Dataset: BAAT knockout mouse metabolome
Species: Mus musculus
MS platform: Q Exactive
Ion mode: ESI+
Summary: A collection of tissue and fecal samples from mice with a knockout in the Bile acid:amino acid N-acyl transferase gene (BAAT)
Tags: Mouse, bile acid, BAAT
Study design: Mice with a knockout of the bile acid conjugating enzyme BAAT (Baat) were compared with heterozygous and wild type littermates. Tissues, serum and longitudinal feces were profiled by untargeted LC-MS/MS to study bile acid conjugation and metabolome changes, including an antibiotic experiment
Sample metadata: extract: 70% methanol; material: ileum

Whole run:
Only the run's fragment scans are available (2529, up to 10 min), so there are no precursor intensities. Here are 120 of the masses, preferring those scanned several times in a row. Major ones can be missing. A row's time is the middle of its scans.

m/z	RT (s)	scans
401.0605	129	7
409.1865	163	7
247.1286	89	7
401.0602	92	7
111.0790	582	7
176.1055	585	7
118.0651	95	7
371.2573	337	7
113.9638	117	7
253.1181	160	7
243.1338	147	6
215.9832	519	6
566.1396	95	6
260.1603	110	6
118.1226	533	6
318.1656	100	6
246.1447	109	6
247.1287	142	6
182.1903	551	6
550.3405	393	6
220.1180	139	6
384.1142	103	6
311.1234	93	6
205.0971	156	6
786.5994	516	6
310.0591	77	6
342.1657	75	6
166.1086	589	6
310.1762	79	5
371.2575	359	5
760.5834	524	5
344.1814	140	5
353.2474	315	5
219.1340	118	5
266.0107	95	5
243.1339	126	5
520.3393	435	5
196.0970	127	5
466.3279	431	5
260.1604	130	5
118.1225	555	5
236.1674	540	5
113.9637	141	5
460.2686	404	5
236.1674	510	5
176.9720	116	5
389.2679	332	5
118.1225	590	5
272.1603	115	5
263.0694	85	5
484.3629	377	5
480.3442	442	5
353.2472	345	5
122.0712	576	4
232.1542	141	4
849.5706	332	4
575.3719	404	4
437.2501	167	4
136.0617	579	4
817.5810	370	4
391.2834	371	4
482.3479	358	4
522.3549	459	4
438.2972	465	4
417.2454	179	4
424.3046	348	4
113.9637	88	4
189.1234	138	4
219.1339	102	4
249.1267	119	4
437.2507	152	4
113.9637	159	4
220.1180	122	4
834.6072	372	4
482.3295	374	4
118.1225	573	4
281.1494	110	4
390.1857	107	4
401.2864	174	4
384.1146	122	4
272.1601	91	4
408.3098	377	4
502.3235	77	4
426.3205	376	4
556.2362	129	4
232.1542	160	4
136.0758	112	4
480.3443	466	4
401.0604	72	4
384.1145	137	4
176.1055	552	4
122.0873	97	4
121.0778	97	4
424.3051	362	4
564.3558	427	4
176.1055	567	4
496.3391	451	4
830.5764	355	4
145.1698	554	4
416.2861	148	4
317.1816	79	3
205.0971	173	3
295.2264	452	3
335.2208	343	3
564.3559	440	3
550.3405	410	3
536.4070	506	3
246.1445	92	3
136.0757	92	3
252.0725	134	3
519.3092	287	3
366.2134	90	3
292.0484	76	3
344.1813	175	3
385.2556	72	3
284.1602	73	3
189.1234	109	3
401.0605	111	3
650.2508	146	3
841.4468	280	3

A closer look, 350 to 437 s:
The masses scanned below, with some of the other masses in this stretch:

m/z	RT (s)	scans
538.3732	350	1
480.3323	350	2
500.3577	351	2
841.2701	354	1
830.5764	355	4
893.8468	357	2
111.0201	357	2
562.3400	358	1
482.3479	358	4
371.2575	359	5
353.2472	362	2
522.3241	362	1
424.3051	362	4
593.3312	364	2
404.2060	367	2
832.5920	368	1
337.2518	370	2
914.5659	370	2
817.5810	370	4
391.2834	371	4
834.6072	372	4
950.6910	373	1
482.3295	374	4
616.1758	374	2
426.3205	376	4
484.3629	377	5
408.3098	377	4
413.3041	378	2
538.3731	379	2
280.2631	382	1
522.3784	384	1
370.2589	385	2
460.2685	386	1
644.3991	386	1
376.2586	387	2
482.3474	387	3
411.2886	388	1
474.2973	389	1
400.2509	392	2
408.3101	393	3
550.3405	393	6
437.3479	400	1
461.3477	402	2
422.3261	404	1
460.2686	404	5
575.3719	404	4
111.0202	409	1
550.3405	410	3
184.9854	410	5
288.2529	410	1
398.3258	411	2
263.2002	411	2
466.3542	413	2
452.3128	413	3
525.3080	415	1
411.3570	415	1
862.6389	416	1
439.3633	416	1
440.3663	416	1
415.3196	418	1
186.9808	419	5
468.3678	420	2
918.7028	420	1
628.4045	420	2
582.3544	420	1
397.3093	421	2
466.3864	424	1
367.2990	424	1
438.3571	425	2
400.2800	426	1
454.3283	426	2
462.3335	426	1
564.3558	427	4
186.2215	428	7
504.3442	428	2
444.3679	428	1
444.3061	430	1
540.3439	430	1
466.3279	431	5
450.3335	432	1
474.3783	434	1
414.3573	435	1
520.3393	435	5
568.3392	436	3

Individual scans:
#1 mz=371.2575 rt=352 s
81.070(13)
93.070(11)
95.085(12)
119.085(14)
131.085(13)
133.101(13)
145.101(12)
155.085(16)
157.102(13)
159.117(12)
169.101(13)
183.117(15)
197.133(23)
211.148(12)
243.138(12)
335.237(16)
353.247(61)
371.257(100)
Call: The ion is C24H35O3+. Estimated probability 1.00. Likely class: Steroids and steroid derivatives. May be an in-source fragment.
Peaks: 81.070 = C6H9+; 93.070 = C7H9+; 95.085 = C7H11+; 119.085 = C9H11+; 131.085 = C10H11+; 133.101 = C10H13+; 145.101 = C11H13+; 155.085 = C12H11+; 157.102 = C12H13+; 159.117 = C12H15+; 169.101 = C13H13+; 183.117 = C14H15+; 197.133 = C15H17+; 211.148 = C16H19+; 243.138 = C16H19O2+; 335.237 = C24H31O+ loss of 2 H2O; 353.247 = C24H33O2+ loss of H2O; 371.257 = C24H35O3+ (precursor)

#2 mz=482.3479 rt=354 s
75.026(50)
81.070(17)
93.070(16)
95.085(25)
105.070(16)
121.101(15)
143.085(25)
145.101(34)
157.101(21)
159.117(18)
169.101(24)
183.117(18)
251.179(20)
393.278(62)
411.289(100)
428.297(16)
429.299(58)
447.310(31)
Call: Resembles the [M+NH4]+ spectrum of 3-Dehydrocholic acid (CC(CCC(=O)O)C1CCC2C3C(O)CC4CC(=O)CCC4(C)C3CC(O)C12C, m/z 424.3057); the precursor differs by +C3H6O. That gives C27H44O6 ([M+NH4]+). The scaffold is a hypothesis.
Peaks: 81.070 = C6H9+; 93.070 = C7H9+; 95.085 = C7H11+; 105.070 = C8H9+; 121.101 = C9H13+; 143.085 = C11H11+; 145.101 = C11H13+; 157.101 = C12H13+; 159.117 = C12H15+; 169.101 = C13H13+; 183.117 = C14H15+; 393.278 = C27H37O2+; 411.289 = C27H39O3+; 429.299 = C27H41O4+ loss of 2 H2O + NH3

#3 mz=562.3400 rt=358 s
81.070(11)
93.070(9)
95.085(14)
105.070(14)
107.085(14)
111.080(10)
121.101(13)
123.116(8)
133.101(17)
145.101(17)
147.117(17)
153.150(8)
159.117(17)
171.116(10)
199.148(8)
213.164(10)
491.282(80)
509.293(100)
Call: C28H52NO8S+; most likely C28H48O8S as [M+NH4]+. No structure assigned. Estimated probability 0.91. Likely class: Steroids and steroid derivatives.
Peaks: 81.070 = C6H9+; 93.070 = C7H9+; 95.085 = C7H11+; 105.070 = C8H9+; 107.085 = C8H11+; 111.080 = C7H11O+; 121.101 = C9H13+; 123.116 = C9H15+; 133.101 = C10H13+; 145.101 = C11H13+; 147.117 = C11H15+; 159.117 = C12H15+; 171.116 = C13H15+; 199.148 = C15H19+; 213.164 = C16H21+; 491.282 = C28H43O5S+; 509.293 = C28H45O6S+ loss of 2 H2O + NH3

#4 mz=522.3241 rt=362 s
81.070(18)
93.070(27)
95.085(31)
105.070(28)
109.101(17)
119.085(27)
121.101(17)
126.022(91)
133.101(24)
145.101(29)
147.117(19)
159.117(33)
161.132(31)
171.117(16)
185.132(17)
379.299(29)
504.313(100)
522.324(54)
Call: The ion is C29H48NO5S+. Estimated probability 0.97. Likely class: Steroids and steroid derivatives.
Peaks: 81.070 = C6H9+; 93.070 = C7H9+; 95.085 = C7H11+; 105.070 = C8H9+; 109.101 = C8H13+; 119.085 = C9H11+; 121.101 = C9H13+; 126.022 = C2H8NO3S+; 133.101 = C10H13+; 145.101 = C11H13+; 147.117 = C11H15+; 159.117 = C12H15+; 161.132 = C12H17+; 171.117 = C13H15+; 185.132 = C14H17+; 379.299 = C27H39O+; 504.313 = C29H46NO4S+ loss of H2O; 522.324 = C29H48NO5S+ (precursor)

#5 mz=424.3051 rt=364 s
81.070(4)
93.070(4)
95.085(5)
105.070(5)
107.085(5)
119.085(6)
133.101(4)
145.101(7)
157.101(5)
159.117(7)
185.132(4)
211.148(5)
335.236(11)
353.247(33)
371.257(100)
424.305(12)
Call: C24H38O5, seen as [M+NH4]+. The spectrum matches 3-Dehydrocholic acid, CC(CCC(=O)O)C1CCC2C3C(O)CC4CC(=O)CCC4(C)C3CC(O)C12C (MSI level 2). No standard was run, so an isomer is possible. Belongs to Lipids and lipid-like molecules > Steroids and steroid derivatives.
Peaks: 81.070 = C6H9+; 93.070 = C7H9+; 95.085 = C7H11+; 105.070 = C8H9+; 107.085 = C8H11+; 119.085 = C9H11+; 133.101 = C10H13+; 145.101 = C11H13+; 157.101 = C12H13+; 159.117 = C12H15+; 185.132 = C14H17+; 211.148 = C16H19+; 335.236 = C24H31O+; 353.247 = C24H33O2+; 371.257 = C24H35O3+ loss of 2 H2O + NH3; 424.305 = C24H42NO5+ (precursor)

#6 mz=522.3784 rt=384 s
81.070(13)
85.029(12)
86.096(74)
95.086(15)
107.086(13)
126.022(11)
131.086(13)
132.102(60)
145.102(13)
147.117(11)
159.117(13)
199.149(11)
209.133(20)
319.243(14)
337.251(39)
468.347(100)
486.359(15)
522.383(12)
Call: [M+H]+ of C30H51NO6: Leucocholic acid, CC(C)CC(NC(=O)CCC(C)C1CCC2C3C(O)CC4CC(O)CCC4(C)C3CC(O)C12C)C(=O)O, or an isomer much like it. Estimated probability 0.90. Likely class: Steroids and steroid derivatives.
Peaks: 81.070 = C6H9+; 85.029 = C4H5O2+; 86.096 = C5H12N+; 95.086 = C7H11+; 107.086 = C8H11+; 131.086 = C10H11+; 132.102 = C6H14NO2+; 145.102 = C11H13+; 147.117 = C11H15+; 159.117 = C12H15+; 199.149 = C15H19+; 209.133 = C16H17+; 468.347 = C30H46NO3+ loss of 3 H2O; 486.359 = C30H48NO4+ loss of 2 H2O; 522.383 = C30H52NO6+ (precursor)

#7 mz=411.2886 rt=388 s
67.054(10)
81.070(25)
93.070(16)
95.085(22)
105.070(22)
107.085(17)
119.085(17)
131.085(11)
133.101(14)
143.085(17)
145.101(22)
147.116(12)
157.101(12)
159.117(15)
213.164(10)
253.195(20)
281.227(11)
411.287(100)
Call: The ion is C27H39O3+. Estimated probability 1.00.
Peaks: 67.054 = C5H7+; 81.070 = C6H9+; 93.070 = C7H9+; 95.085 = C7H11+; 105.070 = C8H9+; 107.085 = C8H11+; 119.085 = C9H11+; 131.085 = C10H11+; 133.101 = C10H13+; 143.085 = C11H11+; 145.101 = C11H13+; 147.116 = C11H15+; 157.101 = C12H13+; 159.117 = C12H15+; 213.164 = C16H21+; 253.195 = C19H25+; 281.227 = C21H29+; 411.287 = C27H39O3+ (precursor)

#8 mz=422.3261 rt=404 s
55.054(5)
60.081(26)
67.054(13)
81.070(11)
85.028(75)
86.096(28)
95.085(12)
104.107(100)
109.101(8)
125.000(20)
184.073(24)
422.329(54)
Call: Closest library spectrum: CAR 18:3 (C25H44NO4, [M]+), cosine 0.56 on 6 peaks; too weak to name it. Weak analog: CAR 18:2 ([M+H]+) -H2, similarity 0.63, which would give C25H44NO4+. Candidate ion formulas, none certain: C25H44NO4+, score 0.89. Assuming C25H44NO4+: fragments: 109.101 C8H13+, 104.107 C5H14NO+, 95.085 C7H11+, 86.096 C5H12N+, 85.028 C4H5O2+, 81.070 C6H9+, 67.054 C5H7+, 60.081 C3H10N+, 55.054 C4H7+.

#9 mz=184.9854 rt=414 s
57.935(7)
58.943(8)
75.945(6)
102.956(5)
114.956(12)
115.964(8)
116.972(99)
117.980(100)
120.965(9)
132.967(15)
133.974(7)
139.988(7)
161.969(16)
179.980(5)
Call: Reads as inorganic or metal-containing ion. Estimated probability 0.80.

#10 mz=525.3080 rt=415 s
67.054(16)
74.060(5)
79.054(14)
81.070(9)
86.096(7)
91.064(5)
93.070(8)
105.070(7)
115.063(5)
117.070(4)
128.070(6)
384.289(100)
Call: Mass differences fit C2H8NO4P to 384.289. Fragments with one fitting formula: 128.070 C6H10NO2+, 105.070 C8H9+, 93.070 C7H9+, 86.096 C5H12N+, 81.070 C6H9+, 79.054 C6H7+, 74.060 C3H8NO+, 67.054 C5H7+.

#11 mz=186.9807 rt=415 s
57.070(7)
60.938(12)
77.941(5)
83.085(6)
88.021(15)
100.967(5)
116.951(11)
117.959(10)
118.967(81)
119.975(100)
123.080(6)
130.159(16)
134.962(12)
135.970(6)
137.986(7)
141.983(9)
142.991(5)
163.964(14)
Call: Reads as inorganic or metal-containing ion. Estimated probability 0.80.

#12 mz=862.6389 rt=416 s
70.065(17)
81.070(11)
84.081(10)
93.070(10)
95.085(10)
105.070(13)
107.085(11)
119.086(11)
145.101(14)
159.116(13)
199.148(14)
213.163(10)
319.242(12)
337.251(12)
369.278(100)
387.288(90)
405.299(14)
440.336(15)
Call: [2M+NH4]+ of C25H42O5; a weak lead is Cholic Acid, Methyl Ester, COC(=O)CCC(C)C1CCC2C3C(O)CC4CC(O)CCC4(C)C3CC(O)C12C or something close to it. Estimated probability 0.62. Likely class: Steroids and steroid derivatives. Another ion of the same compound would help confirm this.
Peaks: 70.065 = C4H8N+; 81.070 = C6H9+; 84.081 = C5H10N+; 93.070 = C7H9+; 95.085 = C7H11+; 105.070 = C8H9+; 107.085 = C8H11+; 119.086 = C9H11+; 145.101 = C11H13+; 159.116 = C12H15+; 199.148 = C15H19+; 213.163 = C16H21+; 319.242 = C24H31+; 337.251 = C24H33O+; 369.278 = C25H37O2+; 387.288 = C25H39O3+; 405.299 = C25H41O4+; 440.336 = C25H46NO5+

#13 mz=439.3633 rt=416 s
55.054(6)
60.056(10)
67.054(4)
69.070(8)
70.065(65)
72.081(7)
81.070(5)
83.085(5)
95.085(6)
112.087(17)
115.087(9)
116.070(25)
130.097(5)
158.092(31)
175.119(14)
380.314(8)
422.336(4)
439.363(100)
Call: Tentatively the lipid FA 18:1 amide of arginine (C24H46N4O3, [M+H]+). Estimated probability 0.53.
Peaks: 55.054 = C4H7+; 67.054 = C5H7+; 69.070 = C5H9+; 70.065 = C4H8N+; 72.081 = C4H10N+; 81.070 = C6H9+; 83.085 = C6H11+; 95.085 = C7H11+; 112.087 = C5H10N3+; 115.087 = C5H11N2O+; 116.070 = C5H10NO2+; 130.097 = C5H12N3O+; 158.092 = C6H12N3O2+; 175.119 = C6H15N4O2+; 380.314 = C21H40N4O2+•; 422.336 = C24H44N3O3+ loss of NH3; 439.363 = C24H47N4O3+ (precursor)

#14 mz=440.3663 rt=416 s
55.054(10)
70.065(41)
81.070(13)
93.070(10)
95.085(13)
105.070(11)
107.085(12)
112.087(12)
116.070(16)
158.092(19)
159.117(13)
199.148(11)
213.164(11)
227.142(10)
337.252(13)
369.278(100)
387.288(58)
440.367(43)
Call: Ion formula probably C24H47N4O3+. What was isolated is the M+1 isotope of that ion. Estimated probability 0.59.

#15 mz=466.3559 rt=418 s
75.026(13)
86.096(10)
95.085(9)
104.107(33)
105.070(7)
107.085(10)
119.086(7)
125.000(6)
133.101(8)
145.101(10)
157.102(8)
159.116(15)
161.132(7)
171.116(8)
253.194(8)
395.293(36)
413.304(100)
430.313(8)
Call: Fragments with one fitting formula: 161.132 C12H17+, 159.116 C12H15+, 157.102 C12H13+, 145.101 C11H13+, 133.101 C10H13+, 119.086 C9H11+, 107.085 C8H11+, 105.070 C8H9+, 104.107 C5H14NO+, 95.085 C7H11+, 86.096 C5H12N+.

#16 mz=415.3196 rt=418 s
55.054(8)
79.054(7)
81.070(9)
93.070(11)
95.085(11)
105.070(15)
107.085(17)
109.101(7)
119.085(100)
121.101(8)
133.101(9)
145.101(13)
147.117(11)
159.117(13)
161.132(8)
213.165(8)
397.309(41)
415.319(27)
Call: Level 3: related to the [M+H-H2O]+ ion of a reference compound, CCOC(=O)CCC(C)C1CCC2C3CCC4CC(O)CCC4(C)C3CC(O)C12C, with +C (+12.0000 Da). That gives C27H43O3+. The scaffold is a hypothesis.
Peaks: 55.054 = C4H7+; 79.054 = C6H7+; 81.070 = C6H9+; 93.070 = C7H9+; 95.085 = C7H11+; 105.070 = C8H9+; 107.085 = C8H11+; 109.101 = C8H13+; 119.085 = C9H11+; 121.101 = C9H13+; 133.101 = C10H13+; 145.101 = C11H13+; 147.117 = C11H15+; 159.117 = C12H15+; 161.132 = C12H17+; 213.165 = C16H21+; 397.309 = C27H41O2+ loss of H2O; 415.319 = C27H43O3+ (precursor)

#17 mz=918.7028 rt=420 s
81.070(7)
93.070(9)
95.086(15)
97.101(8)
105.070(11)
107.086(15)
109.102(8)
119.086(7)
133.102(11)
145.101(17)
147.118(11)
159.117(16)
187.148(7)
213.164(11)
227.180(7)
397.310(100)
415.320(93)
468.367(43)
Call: [2M+NH4]+ of C27H46O5; probably trihydroxycholestanoic acid, CC(CCCC(C)C1CCC2C3C(O)CC4CC(O)CCC4(C)C3CC(O)C12C)C(=O)O or a near isomer. Estimated probability 0.74. Likely class: Steroids and steroid derivatives. Another ion of the same compound would help confirm this.
Peaks: 81.070 = C6H9+; 93.070 = C7H9+; 95.086 = C7H11+; 97.101 = C7H13+; 105.070 = C8H9+; 107.086 = C8H11+; 109.102 = C8H13+; 119.086 = C9H11+; 133.102 = C10H13+; 145.101 = C11H13+; 147.118 = C11H15+; 159.117 = C12H15+; 187.148 = C14H19+; 213.164 = C16H21+; 227.180 = C17H23+; 397.310 = C27H41O2+; 415.320 = C27H43O3+; 468.367 = C27H50NO5+

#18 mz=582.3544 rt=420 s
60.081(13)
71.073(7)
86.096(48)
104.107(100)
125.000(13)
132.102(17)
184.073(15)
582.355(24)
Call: Tentatively the lipid LPC 23:6 (C31H53NO7P, [M]+). Estimated probability 0.62.
Peaks: 60.081 = C3H10N+; 86.096 = C5H12N+; 104.107 = C5H14NO+; 125.000 = C2H6O4P+; 132.102 = C6H14NO2+; 184.073 = C5H15NO4P+; 582.355 = C31H53NO7P+ (precursor)

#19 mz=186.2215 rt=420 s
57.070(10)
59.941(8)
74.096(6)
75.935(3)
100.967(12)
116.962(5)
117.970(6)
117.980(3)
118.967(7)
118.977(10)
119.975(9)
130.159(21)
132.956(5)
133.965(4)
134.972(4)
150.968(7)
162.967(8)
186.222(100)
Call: The ion is C12H28N+.

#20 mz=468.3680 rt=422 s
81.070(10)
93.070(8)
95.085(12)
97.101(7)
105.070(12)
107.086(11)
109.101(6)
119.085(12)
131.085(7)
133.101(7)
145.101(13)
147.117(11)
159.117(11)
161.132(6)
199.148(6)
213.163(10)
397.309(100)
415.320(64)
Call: Elutes with scan 17, and the two masses fit one molecule, C27H46O5, as [2M+NH4]+ there and [M+NH4]+ here. C27H46O5, seen as [M+NH4]+. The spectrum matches trihydroxycholestanoic acid, CC(CCCC(C)C1CCC2C3C(O)CC4CC(O)CCC4(C)C3CC(O)C12C)C(=O)O (MSI level 2). Belongs to Steroids and steroid derivatives.
Peaks: 81.070 = C6H9+; 93.070 = C7H9+; 95.085 = C7H11+; 97.101 = C7H13+; 105.070 = C8H9+; 107.086 = C8H11+; 109.101 = C8H13+; 119.085 = C9H11+; 131.085 = C10H11+; 133.101 = C10H13+; 145.101 = C11H13+; 147.117 = C11H15+; 159.117 = C12H15+; 161.132 = C12H17+; 199.148 = C15H19+; 213.163 = C16H21+; 397.309 = C27H41O2+; 415.320 = C27H43O3+ loss of 2 H2O + NH3

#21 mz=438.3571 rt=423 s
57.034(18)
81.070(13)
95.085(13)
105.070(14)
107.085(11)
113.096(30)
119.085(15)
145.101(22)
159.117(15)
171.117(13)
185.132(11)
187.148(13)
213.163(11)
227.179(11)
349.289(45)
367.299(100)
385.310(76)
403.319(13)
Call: [M+NH4]+ of C26H44O4; a weak lead is CCC(=O)CCC(C)C1CCC2C3C(O)CC4CC(O)CCC4(C)C3CC(O)C12C or something close to it. Estimated probability 0.51. Likely class: Steroids and steroid derivatives.
Peaks: 57.034 = C3H5O+; 81.070 = C6H9+; 95.085 = C7H11+; 105.070 = C8H9+; 107.085 = C8H11+; 113.096 = C7H13O+; 119.085 = C9H11+; 145.101 = C11H13+; 159.117 = C12H15+; 171.117 = C13H15+; 185.132 = C14H17+; 187.148 = C14H19+; 213.163 = C16H21+; 227.179 = C17H23+; 349.289 = C26H37+; 367.299 = C26H39O+; 385.310 = C26H41O2+ loss of 2 H2O + NH3; 403.319 = C26H43O3+ loss of H2O + NH3
Candidates for C26H44O4 [M+NH4]+, with the chance of each: CCC(=O)CCC(C)C1CCC2C3C(O)CC4CC(O)CCC4(C)C3CC(O)C12C 0.40; CC(C=O)CC(C)C1CCC2C3C(O)C(C)C4CC(O)CCC4(C)C3CC(O)C12C 0.07; CC(=O)CCC(C)C1CCC2C3C(O)CC4(C)CC(O)CCC4(C)C3CC(O)C12C 0.04; CCC(=O)CCC(C)C1CCC2C3CC(O)C4CC(O)CCC4(C)C3CC(O)C12C 0.04; none of these 0.45

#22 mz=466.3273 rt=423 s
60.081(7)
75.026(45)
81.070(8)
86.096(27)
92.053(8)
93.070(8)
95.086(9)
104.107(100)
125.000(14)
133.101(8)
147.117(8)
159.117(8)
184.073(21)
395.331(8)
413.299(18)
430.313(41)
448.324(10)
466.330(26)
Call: Tentatively the lipid LPC O-15:1 (C23H48NO6P, [M+H]+). A better scan would help confirm this. Estimated probability 0.63.
Peaks: 60.081 = C3H10N+; 81.070 = C6H9+; 86.096 = C5H12N+; 93.070 = C7H9+; 95.086 = C7H11+; 104.107 = C5H14NO+; 125.000 = C2H6O4P+; 133.101 = C10H13+; 147.117 = C11H15+; 159.117 = C12H15+; 184.073 = C5H15NO4P+; 466.330 = C23H49NO6P+ (precursor)

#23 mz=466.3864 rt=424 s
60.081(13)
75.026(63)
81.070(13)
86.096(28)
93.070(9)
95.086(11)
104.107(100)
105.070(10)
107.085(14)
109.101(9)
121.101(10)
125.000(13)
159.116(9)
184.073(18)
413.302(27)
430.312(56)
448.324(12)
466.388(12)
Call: Fragments with one fitting formula: 159.116 C12H15+, 121.101 C9H13+, 109.101 C8H13+, 107.085 C8H11+, 105.070 C8H9+, 104.107 C5H14NO+, 95.086 C7H11+, 93.070 C7H9+, 86.096 C5H12N+, 81.070 C6H9+, 60.081 C3H10N+.

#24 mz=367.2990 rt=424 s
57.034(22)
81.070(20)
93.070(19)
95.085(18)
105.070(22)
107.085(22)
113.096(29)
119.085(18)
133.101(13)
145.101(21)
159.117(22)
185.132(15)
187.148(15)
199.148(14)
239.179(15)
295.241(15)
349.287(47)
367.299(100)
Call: The ion is C26H39O+. Estimated probability 1.00. Likely class: Steroids and steroid derivatives.
Peaks: 57.034 = C3H5O+; 81.070 = C6H9+; 93.070 = C7H9+; 95.085 = C7H11+; 105.070 = C8H9+; 107.085 = C8H11+; 113.096 = C7H13O+; 119.085 = C9H11+; 133.101 = C10H13+; 145.101 = C11H13+; 159.117 = C12H15+; 185.132 = C14H17+; 187.148 = C14H19+; 199.148 = C15H19+; 239.179 = C18H23+; 295.241 = C22H31+ loss of C4H8O; 367.299 = C26H39O+ (precursor)

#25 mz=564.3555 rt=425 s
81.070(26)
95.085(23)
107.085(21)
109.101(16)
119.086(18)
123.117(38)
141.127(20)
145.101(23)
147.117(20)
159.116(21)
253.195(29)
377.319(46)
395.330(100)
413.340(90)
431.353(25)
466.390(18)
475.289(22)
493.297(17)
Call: C28H54NO8S+; most likely C28H50O8S as [M+NH4]+. No structure assigned. Estimated probability 0.84. Likely class: Steroids and steroid derivatives.
Peaks: 81.070 = C6H9+; 95.085 = C7H11+; 107.085 = C8H11+; 109.101 = C8H13+; 119.086 = C9H11+; 123.117 = C9H15+; 141.127 = C9H17O+; 145.101 = C11H13+; 147.117 = C11H15+; 159.116 = C12H15+; 253.195 = C19H25+; 466.390 = C28H52NO4+ loss of H2O4S; 493.297 = C28H45O5S+
Candidates for C28H50O8S [M+NH4]+, with the chance of each: CC(CCC(C)(O)C(C)(C)OS(=O)(=O)O)C1CCC2C3C(O)CC4CC(O)CCC4(C)C3CC(O)C12C (in silico) 0.13; none of these 0.87

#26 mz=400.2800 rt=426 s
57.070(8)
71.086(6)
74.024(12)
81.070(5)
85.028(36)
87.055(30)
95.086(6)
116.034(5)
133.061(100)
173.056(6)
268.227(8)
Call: [M+H]+ of C20H37N3O5; a weak lead is CCCCCCCCCCCCCC(=O)NCC(=O)NC(CC(N)=O)C(=O)O or something close to it. Estimated probability 0.69. Likely class: Carboxylic acids and derivatives.
Peaks: 57.070 = C4H9+; 71.086 = C5H11+; 74.024 = C2H4NO2+; 81.070 = C6H9+; 85.028 = C4H5O2+; 87.055 = C3H7N2O+; 95.086 = C7H11+; 116.034 = C4H6NO3+; 133.061 = C4H9N2O3+; 173.056 = C6H9N2O4+; 268.227 = C16H30NO2+

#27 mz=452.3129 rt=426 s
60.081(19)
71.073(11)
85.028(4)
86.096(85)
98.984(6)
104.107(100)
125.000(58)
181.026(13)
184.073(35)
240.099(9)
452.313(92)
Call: C22H47NO6P+; most likely C22H46NO6P as [M+H]+. No structure assigned. Estimated probability 0.98. Likely class: Glycerophospholipids.
Peaks: 60.081 = C3H10N+; 85.028 = C4H5O2+; 86.096 = C5H12N+; 98.984 = H4O4P+; 104.107 = C5H14NO+; 125.000 = C2H6O4P+; 181.026 = C5H10O5P+; 184.073 = C5H15NO4P+; 240.099 = C8H19NO5P+; 452.313 = C22H47NO6P+ (precursor)

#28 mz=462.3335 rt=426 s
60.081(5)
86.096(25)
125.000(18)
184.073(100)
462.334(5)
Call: The ion is C24H49NO5P+. Estimated probability 0.96.
Peaks: 60.081 = C3H10N+; 86.096 = C5H12N+; 125.000 = C2H6O4P+; 184.073 = C5H15NO4P+; 462.334 = C24H49NO5P+ (precursor)

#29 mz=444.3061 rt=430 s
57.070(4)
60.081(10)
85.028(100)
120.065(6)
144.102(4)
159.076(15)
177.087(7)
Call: C22H42N3O6+; most likely C22H41N3O6 as [M+H]+. No structure assigned. Estimated probability 0.77.
Peaks: 57.070 = C4H9+; 60.081 = C3H10N+; 85.028 = C4H5O2+; 120.065 = C4H10NO3+; 144.102 = C7H14NO2+; 159.076 = C6H11N2O3+; 177.087 = C6H13N2O4+
Candidates for C22H41N3O6 [M+H]+, with the chance of each: CCCCCCCCCCCCCC(=O)NCC(=O)NCC(=O)NC(C(=O)O)C(C)O (in silico) 0.08; CCCCCCCCCCCCCC(=O)NCC(=O)NC(C)C(=O)NC(CO)C(=O)O (in silico) 0.03; none of these 0.89

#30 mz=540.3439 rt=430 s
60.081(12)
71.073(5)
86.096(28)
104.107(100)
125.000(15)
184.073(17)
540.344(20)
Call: The ion is C29H51NO6P+. Estimated probability 0.96. Likely class: Glycerophospholipids.
Peaks: 60.081 = C3H10N+; 86.096 = C5H12N+; 104.107 = C5H14NO+; 125.000 = C2H6O4P+; 184.073 = C5H15NO4P+; 540.344 = C29H51NO6P+ (precursor)

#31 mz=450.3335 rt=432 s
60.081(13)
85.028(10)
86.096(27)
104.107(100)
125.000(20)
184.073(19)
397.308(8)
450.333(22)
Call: The ion is C23H49NO5P+. Estimated probability 0.99. Likely class: Glycerophospholipids.
Peaks: 60.081 = C3H10N+; 85.028 = C4H5O2+; 86.096 = C5H12N+; 104.107 = C5H14NO+; 125.000 = C2H6O4P+; 184.073 = C5H15NO4P+; 397.308 = C20H46O5P+ loss of C3H3N; 450.333 = C23H49NO5P+ (precursor)

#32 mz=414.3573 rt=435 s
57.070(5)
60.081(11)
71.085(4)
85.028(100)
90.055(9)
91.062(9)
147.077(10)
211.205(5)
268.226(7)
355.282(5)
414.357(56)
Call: Fragments are those of a acylcarnitine. Mass fits CAR 17:0, C24H47NO4, as [M+H]+. Branching and the place of the chain on the backbone are not determined.
Peaks: 57.070 = C4H9+; 60.081 = C3H10N+; 71.085 = C5H11+; 85.028 = C4H5O2+; 90.055 = C3H8NO2+; 211.205 = C14H27O+; 268.226 = C16H30NO2+; 414.357 = C24H48NO4+ (precursor)

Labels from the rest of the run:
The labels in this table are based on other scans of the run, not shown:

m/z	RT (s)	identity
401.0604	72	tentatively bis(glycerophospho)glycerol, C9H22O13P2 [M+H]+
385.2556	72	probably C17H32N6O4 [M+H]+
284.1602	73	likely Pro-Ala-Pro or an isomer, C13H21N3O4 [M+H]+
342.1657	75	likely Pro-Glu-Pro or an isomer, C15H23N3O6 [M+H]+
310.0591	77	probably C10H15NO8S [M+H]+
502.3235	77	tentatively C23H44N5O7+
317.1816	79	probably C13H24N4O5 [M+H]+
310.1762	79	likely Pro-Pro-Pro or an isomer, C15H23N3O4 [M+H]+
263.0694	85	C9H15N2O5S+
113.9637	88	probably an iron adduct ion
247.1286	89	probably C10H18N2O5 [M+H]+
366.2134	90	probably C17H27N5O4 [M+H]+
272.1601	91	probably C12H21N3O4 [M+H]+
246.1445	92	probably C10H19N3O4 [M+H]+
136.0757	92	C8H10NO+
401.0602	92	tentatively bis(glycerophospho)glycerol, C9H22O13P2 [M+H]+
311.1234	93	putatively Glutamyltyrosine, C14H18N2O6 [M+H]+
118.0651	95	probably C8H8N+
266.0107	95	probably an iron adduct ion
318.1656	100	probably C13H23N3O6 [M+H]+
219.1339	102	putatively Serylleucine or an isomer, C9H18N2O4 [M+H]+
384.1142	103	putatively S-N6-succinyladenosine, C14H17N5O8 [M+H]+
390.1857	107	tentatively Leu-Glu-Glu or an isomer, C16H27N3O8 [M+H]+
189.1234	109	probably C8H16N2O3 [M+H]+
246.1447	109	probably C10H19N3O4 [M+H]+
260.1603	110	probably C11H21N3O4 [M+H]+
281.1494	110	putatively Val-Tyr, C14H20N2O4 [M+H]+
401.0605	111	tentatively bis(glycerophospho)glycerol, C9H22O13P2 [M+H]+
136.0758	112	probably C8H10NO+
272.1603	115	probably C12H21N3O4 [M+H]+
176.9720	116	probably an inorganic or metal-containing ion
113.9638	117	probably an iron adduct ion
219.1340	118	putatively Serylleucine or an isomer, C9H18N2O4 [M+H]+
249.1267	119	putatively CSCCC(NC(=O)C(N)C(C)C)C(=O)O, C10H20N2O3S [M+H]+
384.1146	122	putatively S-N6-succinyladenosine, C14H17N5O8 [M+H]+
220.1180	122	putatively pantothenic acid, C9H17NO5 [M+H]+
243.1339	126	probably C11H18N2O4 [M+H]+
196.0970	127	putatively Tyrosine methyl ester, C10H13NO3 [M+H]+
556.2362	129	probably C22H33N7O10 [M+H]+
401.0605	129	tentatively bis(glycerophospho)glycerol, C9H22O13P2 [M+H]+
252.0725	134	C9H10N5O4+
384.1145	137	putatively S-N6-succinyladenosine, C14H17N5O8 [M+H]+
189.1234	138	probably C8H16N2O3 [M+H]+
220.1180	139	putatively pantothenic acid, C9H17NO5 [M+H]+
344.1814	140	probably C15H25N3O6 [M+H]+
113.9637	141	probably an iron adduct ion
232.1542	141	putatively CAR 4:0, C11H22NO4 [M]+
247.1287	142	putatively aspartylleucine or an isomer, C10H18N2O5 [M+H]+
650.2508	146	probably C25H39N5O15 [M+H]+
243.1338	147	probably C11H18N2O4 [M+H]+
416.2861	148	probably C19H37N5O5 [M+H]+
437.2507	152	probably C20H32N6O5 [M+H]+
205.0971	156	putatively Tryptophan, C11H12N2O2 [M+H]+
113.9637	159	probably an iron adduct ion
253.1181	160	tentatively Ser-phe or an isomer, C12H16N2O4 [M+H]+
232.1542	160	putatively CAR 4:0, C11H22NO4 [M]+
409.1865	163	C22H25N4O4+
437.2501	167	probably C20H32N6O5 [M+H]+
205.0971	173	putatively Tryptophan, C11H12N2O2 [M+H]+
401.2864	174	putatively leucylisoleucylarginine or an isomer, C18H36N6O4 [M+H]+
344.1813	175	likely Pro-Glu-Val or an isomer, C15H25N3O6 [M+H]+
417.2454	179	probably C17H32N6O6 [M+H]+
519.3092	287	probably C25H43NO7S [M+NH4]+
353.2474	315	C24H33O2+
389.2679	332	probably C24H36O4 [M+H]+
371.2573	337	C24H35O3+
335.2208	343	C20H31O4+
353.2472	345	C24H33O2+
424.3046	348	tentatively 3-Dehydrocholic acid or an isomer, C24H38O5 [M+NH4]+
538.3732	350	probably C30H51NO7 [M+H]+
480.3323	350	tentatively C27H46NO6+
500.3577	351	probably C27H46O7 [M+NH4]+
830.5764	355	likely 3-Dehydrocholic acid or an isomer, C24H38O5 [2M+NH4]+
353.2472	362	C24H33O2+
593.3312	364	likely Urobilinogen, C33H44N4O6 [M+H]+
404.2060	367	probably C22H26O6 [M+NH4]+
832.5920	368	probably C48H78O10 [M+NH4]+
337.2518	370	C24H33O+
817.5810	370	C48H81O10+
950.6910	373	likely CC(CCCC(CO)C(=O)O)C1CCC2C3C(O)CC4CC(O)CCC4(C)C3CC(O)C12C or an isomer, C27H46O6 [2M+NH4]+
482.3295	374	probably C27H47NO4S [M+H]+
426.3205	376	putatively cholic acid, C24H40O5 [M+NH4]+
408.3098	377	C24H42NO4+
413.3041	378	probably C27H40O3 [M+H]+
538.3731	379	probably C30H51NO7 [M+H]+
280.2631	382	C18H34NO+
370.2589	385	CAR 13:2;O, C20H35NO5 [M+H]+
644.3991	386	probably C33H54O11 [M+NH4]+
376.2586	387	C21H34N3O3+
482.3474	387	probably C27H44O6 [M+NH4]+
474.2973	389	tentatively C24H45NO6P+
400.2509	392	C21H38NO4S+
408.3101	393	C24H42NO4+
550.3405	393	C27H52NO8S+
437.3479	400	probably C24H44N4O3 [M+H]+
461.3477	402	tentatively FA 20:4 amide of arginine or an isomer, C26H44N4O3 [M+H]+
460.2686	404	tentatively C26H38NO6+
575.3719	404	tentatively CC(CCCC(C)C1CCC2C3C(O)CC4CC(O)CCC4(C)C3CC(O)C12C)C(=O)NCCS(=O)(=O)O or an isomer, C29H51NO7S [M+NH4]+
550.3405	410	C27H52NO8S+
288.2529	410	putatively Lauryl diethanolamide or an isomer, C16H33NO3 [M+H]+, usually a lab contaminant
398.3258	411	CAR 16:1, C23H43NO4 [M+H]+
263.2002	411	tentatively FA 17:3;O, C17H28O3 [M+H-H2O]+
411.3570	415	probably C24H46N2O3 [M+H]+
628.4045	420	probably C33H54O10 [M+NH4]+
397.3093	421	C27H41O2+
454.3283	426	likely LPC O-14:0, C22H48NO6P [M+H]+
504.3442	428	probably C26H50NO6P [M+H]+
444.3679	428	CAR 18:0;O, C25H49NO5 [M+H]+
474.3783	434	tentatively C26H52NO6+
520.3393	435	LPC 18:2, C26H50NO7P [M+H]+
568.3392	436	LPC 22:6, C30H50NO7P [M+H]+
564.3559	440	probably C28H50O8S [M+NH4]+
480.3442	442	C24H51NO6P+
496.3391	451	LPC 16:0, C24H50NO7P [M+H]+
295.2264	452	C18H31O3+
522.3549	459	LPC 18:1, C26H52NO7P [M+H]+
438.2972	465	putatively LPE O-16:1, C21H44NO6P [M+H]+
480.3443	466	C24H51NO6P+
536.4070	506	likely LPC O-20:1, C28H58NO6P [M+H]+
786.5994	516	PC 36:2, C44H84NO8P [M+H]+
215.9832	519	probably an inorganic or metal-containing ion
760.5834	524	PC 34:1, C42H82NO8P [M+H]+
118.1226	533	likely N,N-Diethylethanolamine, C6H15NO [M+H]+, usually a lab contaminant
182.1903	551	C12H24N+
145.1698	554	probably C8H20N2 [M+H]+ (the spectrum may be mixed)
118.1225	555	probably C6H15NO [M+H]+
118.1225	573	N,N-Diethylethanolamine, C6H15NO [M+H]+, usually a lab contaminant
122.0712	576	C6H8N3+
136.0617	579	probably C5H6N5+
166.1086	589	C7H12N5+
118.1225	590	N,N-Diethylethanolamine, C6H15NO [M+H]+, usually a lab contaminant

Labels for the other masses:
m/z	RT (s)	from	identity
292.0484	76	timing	probably [M+H-H2O]+ of the molecule that gives 310.0591 (C10H15NO8S)
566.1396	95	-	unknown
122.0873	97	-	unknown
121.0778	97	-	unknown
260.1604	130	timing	probably [M+NH4]+ of the molecule that gives 243.1339 (C11H18N2O4)
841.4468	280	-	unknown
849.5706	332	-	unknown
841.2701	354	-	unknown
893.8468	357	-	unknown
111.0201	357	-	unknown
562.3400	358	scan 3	probably C28H48O8S [M+NH4]+
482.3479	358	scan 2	probably C27H44O6 [M+NH4]+
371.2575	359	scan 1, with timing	probably [M+H-2H2O]+ of the molecule that gives 424.3051 (putatively 3-Dehydrocholic acid)
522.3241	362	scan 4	C29H48NO5S+
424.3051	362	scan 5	putatively 3-Dehydrocholic acid, C24H38O5 [M+NH4]+
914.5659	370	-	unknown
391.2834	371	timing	probably [M+H-H2O]+ of the molecule that gives 426.3205 (putatively cholic acid)
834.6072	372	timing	probably [2M+NH4]+ of the molecule that gives 426.3205 (putatively cholic acid)
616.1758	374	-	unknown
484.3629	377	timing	probably [M+NH4]+ of the molecule that gives 950.6910 (C27H46O6)
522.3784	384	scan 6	Leucocholic acid or an isomer, C30H51NO6 [M+H]+
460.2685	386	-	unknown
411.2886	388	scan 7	C27H39O3+
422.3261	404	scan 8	unknown
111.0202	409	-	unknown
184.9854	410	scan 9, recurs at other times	probably an inorganic or metal-containing ion (perhaps background, or a peak's tail)
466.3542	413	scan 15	unknown
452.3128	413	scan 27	probably C22H46NO6P [M+H]+
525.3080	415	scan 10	unknown
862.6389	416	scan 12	tentatively Cholic Acid, Methyl Ester or an isomer, C25H42O5 [2M+NH4]+
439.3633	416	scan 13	tentatively FA 18:1 amide of arginine, C24H46N4O3 [M+H]+
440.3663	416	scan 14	perhaps an isotope peak of C24H47N4O3+
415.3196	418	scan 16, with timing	probably [M+H-2H2O]+ of the molecule that gives 468.3678 (putatively trihydroxycholestanoic acid)
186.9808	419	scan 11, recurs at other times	probably an inorganic or metal-containing ion (perhaps background, or a peak's tail)
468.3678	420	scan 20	putatively trihydroxycholestanoic acid, C27H46O5 [M+NH4]+
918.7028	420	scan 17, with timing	probably [2M+NH4]+ of the molecule that gives 468.3678 (putatively trihydroxycholestanoic acid)
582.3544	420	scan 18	tentatively LPC 23:6, C31H53NO7P [M]+
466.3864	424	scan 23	unknown
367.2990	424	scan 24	C26H39O+
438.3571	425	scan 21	tentatively CCC(=O)CCC(C)C1CCC2C3C(O)CC4CC(O)CCC4(C)C3CC(O)C12C or an isomer, C26H44O4 [M+NH4]+
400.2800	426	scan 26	tentatively CCCCCCCCCCCCCC(=O)NCC(=O)NC(CC(N)=O)C(=O)O or an isomer, C20H37N3O5 [M+H]+
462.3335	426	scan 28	C24H49NO5P+
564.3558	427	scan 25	probably C28H50O8S [M+NH4]+
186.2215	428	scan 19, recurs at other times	probably C12H28N+ (perhaps background, or a peak's tail)
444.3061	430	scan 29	probably C22H41N3O6 [M+H]+
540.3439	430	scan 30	C29H51NO6P+
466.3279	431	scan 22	tentatively LPC O-15:1, C23H48NO6P [M+H]+
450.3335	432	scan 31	C23H49NO5P+
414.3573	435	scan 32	CAR 17:0, C24H47NO4 [M+H]+
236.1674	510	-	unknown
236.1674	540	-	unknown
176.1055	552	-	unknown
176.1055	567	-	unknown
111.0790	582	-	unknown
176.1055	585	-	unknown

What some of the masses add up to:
- At 77 s, 2 masses probably come from one molecule, C10H15NO8S: 310.0591 [M+H]+ and 292.0484 [M+H-H2O]+.
- At 126 s, 2 masses probably come from one molecule, C11H18N2O4: 243.1339 [M+H]+ and 260.1604 [M+NH4]+.
- At 362 s, 2 masses probably come from one molecule, putatively 3-Dehydrocholic acid (C24H38O5): 424.3051 [M+NH4]+ and 371.2575 [M+H-2H2O]+.
- At 373 s, 2 masses probably come from one molecule, likely CC(CCCC(CO)C(=O)O)C1CCC2C3C(O)CC4CC(O)CCC4(C)C3CC(O)C12C or an isomer (C27H46O6): 950.6910 [2M+NH4]+ and 484.3629 [M+NH4]+.
- At 376 s, 3 masses probably come from one molecule, putatively cholic acid (C24H40O5): 426.3205 [M+NH4]+, 391.2834 [M+H-H2O]+ and 834.6072 [2M+NH4]+.
- At 420 s, 3 masses probably come from one molecule, putatively trihydroxycholestanoic acid (C27H46O5): 468.3678 [M+NH4]+, 415.3196 [M+H-2H2O]+ and 918.7028 [2M+NH4]+.